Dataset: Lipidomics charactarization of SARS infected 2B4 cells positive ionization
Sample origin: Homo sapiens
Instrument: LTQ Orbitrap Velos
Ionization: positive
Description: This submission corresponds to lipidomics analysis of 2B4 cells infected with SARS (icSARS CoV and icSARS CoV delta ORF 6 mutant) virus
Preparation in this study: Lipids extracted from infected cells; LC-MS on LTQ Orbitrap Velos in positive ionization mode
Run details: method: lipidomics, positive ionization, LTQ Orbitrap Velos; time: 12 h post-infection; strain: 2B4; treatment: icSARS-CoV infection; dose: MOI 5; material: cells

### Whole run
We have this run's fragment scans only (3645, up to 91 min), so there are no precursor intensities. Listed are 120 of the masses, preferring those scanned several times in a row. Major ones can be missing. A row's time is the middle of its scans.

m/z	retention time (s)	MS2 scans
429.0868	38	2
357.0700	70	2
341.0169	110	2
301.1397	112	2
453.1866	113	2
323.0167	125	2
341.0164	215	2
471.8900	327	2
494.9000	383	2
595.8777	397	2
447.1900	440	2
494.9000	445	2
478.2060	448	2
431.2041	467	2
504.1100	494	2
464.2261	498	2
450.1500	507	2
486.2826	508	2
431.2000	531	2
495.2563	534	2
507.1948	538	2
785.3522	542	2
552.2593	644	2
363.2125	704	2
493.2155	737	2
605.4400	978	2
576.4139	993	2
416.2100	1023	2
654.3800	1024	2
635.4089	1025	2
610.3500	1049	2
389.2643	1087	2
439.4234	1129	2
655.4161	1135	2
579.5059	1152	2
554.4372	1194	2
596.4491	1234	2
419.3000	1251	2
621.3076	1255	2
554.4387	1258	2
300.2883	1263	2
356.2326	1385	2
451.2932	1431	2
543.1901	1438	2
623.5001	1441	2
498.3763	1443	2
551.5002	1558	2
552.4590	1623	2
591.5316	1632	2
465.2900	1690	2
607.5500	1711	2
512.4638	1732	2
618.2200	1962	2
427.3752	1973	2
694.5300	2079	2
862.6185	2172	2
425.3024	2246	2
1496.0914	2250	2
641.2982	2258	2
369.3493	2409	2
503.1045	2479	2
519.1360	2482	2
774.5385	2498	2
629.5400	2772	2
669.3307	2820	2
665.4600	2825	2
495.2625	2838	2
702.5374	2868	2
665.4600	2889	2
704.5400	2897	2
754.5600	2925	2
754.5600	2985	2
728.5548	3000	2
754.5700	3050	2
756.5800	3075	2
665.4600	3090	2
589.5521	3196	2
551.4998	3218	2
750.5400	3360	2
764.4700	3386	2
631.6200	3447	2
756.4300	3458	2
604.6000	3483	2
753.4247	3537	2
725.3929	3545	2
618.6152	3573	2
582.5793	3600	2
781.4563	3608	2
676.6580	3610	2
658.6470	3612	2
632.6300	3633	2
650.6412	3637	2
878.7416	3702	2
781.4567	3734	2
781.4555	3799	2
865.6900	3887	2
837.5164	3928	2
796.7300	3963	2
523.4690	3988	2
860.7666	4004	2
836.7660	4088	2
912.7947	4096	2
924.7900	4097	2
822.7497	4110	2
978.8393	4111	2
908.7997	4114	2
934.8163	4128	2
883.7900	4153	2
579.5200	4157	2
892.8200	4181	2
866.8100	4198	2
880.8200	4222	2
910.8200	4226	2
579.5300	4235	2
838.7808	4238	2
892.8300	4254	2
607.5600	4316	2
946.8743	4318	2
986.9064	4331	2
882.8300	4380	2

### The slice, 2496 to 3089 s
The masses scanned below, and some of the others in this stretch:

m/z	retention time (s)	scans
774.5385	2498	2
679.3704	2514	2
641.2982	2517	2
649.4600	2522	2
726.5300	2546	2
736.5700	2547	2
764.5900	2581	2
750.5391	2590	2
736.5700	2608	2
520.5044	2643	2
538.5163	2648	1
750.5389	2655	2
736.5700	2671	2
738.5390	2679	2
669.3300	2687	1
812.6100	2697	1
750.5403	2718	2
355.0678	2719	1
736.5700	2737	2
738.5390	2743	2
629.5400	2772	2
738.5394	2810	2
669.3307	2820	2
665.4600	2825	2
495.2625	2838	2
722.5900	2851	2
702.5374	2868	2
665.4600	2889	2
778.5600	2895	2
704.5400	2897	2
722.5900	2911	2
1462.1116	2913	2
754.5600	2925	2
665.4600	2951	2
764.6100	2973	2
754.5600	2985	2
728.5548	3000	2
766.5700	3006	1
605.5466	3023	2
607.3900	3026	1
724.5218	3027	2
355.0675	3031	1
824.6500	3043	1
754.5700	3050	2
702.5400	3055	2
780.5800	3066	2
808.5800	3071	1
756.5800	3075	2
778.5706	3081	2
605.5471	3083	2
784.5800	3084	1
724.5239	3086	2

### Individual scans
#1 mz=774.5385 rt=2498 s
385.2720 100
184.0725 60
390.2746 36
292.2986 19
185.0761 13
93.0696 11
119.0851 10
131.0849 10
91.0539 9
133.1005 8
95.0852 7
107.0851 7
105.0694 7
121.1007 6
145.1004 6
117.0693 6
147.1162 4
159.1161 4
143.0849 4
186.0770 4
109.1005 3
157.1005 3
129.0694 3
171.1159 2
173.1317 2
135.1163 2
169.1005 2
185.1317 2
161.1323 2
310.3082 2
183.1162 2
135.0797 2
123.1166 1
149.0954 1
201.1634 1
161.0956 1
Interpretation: Composition C45H77NO7P+; not identified further.
Annotated peaks: 91.0539 C7H7+; 93.0696 C7H9+; 95.0852 C7H11+; 105.0694 C8H9+; 107.0851 C8H11+; 117.0693 C9H9+; 119.0851 C9H11+; 121.1007 C9H13+; 131.0849 C10H11+; 133.1005 C10H13+; 145.1004 C11H13+; 147.1162 C11H15+; 184.0725 C5H15NO4P+; 292.2986 C20H38N+; 385.2720 C25H37O3+; 390.2746 C20H41NO4P+

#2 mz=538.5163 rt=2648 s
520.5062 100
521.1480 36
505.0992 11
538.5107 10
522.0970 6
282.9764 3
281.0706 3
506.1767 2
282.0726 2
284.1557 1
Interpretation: Composition C34H68NO3+; not identified further.
Annotated peaks: 520.5062 C34H66NO2+ (H2O lost); 538.5107 C34H68NO3+ precursor

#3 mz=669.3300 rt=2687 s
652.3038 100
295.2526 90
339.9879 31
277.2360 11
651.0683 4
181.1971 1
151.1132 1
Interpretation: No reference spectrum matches. Candidate ion formulas, none certain: C37H47F2N2O7+ 0.68. Top candidate: [M+NH4]+ of C37H43F2NO7. Assuming C37H47F2N2O7+: fragment formulas: 652.3038 C37H44F2NO7+, 295.2526 C18H32FN2+, 277.2360 C15H33O4+. Mass differences fit NH3 to 652.3038.

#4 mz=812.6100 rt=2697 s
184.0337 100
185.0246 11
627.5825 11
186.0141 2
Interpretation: Tentative composition C46H87NO8P+. This scan alone may not settle the call.

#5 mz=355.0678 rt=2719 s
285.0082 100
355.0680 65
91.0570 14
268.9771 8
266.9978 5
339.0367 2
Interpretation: Likely siloxane background ion.

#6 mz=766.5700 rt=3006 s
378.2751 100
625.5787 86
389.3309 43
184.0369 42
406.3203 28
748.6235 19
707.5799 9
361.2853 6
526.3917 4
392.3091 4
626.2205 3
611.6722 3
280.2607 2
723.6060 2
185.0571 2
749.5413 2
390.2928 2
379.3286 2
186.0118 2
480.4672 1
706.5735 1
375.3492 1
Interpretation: Tentative composition C44H81NO7P+.
Annotated peaks: 184.0369 C4H11NO5P+; 361.2853 C20H42O3P+; 378.2751 C19H41NO4P+

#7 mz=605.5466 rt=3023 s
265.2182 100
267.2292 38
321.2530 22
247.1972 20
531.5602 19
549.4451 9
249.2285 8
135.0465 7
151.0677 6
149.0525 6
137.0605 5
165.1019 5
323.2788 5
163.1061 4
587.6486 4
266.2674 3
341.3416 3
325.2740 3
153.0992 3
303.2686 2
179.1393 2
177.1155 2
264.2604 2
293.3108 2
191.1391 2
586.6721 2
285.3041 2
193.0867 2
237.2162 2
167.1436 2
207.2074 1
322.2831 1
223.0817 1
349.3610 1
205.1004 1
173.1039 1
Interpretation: Tentative composition C39H73O4+. This scan alone may not settle the call.

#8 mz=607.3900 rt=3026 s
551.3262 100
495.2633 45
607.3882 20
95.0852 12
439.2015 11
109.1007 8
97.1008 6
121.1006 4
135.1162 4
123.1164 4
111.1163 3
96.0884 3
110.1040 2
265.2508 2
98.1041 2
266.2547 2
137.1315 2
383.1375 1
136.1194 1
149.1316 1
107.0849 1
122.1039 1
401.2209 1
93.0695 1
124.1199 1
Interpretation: Likely formula C38H55O4P ([M+H]+, ion C38H56O4P+). This scan alone may not settle the call.
Annotated peaks: 95.0852 C7H11+; 97.1008 C7H13+; 109.1007 C8H13+; 121.1006 C9H13+; 439.2015 C26H32O4P+ (C12H24 lost); 495.2633 C30H40O4P+ (C8H16 lost); 551.3262 C34H48O4P+ (C4H8 lost); 607.3882 C38H56O4P+ precursor
Possible structures for C38H55O4P [M+H]+ (probability): CC(C)(C)c1ccc(OP(=O)(Oc2ccc(C(C)(C)C)cc2C(C)(C)C)Oc2ccc(C(C)(C)C)cc2C(C)(C)C)cc1 (in silico) 0.11; (2-tert-butylphenyl) bis(2,4-ditert-butylphenyl) phosphate, CC(C)(C)c1ccc(OP(=O)(Oc2ccccc2C(C)(C)C)Oc2ccc(C(C)(C)C)cc2C(C)(C)C)c(C(C)(C)C)c1 0.03; not listed 0.86

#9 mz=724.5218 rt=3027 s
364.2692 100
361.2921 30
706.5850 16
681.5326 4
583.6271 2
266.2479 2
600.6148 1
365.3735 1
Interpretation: Tentative composition C41H75NO7P+. This scan alone may not settle the call.

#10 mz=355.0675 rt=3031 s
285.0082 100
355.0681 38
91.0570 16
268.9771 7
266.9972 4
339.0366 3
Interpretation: Likely siloxane background ion.

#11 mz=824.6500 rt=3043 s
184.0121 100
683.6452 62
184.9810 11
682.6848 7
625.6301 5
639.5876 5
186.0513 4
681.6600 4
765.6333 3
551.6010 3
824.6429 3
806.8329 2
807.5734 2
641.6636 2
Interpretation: Tentative composition C48H91NO7P+. This scan alone may not settle the call.
Annotated peaks: 682.6848 C47H88NO+ (CH3O6P lost); 683.6452 C43H88O3P+ (C5H3NO4 lost); 824.6429 C48H91NO7P+ precursor

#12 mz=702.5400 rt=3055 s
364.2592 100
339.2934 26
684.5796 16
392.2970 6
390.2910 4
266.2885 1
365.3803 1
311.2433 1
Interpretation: Composition C39H77NO7P+; not identified further. Likely class: Glycerophospholipids.
Annotated peaks: 364.2592 C18H39NO4P+

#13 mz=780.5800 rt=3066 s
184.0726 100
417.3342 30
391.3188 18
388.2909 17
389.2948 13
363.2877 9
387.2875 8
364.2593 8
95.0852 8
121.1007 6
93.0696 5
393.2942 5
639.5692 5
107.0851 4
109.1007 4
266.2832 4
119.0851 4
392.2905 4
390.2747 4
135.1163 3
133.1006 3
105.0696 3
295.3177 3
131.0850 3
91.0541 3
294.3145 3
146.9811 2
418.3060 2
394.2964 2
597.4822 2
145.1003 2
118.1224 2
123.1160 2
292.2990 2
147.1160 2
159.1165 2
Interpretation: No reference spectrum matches. No formula scored well. By mass alone: 121.1007 C9H13+, 95.0852 C7H11+.

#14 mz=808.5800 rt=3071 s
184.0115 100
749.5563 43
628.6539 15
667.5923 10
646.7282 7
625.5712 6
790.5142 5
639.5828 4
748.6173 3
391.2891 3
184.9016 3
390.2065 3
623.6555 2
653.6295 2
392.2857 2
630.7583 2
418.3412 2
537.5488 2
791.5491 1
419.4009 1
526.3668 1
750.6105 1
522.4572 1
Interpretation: Tentative composition C46H83NO8P+.
Annotated peaks: 625.5712 C39H77O5+ (C7H6NO3P lost); 639.5828 C40H80O3P+ (C6H3NO5 lost)

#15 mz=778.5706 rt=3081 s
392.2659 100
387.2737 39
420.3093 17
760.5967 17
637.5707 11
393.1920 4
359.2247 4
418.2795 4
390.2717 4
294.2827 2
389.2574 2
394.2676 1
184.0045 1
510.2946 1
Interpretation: Tentative composition C45H81NO7P+. This scan alone may not settle the call.
Annotated peaks: 420.3093 C25H42NO4+

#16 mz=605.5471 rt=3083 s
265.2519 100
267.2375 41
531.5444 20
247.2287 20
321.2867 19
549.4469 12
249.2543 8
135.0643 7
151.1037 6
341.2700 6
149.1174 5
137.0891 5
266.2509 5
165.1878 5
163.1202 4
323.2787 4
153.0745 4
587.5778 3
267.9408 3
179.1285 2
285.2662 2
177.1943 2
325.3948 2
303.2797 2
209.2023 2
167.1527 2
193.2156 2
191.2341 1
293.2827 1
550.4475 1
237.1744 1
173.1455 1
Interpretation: Tentative composition C39H73O4+.

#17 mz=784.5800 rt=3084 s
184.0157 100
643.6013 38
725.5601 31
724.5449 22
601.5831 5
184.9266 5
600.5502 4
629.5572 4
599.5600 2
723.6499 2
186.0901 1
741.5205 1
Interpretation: A weak lead: PC 36:3, C44H82NO8P, [M+H]+. This scan alone may not settle the call.
Annotated peaks: 184.0157 C7H7NO3P+; 643.6013 C43H79O3+ (CH4NO5P lost)

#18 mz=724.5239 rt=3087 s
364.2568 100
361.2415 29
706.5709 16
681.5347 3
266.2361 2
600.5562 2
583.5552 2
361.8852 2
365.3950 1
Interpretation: Composition C41H75NO7P+; not identified further. This scan alone may not settle the call. Much of the strong signal is not assigned to this ion.

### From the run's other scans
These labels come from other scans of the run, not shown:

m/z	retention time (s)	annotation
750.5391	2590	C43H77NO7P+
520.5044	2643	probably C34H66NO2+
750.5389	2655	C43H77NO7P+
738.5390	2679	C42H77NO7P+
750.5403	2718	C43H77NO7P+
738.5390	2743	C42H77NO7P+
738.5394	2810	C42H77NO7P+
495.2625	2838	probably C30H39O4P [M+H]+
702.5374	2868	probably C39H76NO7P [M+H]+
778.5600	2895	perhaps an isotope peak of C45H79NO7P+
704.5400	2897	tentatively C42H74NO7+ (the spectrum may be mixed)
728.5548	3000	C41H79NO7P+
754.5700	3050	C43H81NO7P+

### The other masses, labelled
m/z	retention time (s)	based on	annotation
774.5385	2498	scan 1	C45H77NO7P+
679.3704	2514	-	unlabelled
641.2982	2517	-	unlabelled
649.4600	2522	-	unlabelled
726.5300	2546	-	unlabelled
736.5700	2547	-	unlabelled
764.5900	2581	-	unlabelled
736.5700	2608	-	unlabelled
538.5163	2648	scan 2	C34H68NO3+
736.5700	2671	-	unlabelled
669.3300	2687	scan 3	unlabelled
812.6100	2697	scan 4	tentatively C46H87NO8P+
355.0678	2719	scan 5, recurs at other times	probably a siloxane background ion (perhaps background, or a peak's tail)
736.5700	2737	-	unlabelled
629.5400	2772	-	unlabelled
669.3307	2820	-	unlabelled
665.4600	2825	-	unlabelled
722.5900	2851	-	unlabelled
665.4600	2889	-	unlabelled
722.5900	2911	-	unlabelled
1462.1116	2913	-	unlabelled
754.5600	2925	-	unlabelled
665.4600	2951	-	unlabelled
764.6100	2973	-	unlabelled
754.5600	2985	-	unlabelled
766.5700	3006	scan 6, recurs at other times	tentatively C44H81NO7P+ (perhaps background, or a peak's tail)
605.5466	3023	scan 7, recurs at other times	tentatively C39H73O4+ (perhaps background, or a peak's tail)
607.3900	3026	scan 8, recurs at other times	probably C38H55O4P [M+H]+ (perhaps background, or a peak's tail)
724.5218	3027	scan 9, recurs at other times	tentatively C41H75NO7P+ (perhaps background, or a peak's tail)
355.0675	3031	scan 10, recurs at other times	probably a siloxane background ion (perhaps background, or a peak's tail)
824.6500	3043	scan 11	tentatively C48H91NO7P+
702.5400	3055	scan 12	C39H77NO7P+
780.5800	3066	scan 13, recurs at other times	unlabelled (perhaps background, or a peak's tail)
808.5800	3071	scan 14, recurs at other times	tentatively C46H83NO8P+ (perhaps background, or a peak's tail)
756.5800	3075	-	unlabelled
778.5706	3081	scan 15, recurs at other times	tentatively C45H81NO7P+ (perhaps background, or a peak's tail)
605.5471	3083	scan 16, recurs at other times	tentatively C39H73O4+ (perhaps background, or a peak's tail)
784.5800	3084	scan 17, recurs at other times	tentatively PC 36:3, C44H82NO8P [M+H]+ (perhaps background, or a peak's tail)
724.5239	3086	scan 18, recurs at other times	probably C41H75NO7P+ (the spectrum may be mixed) (perhaps background, or a peak's tail)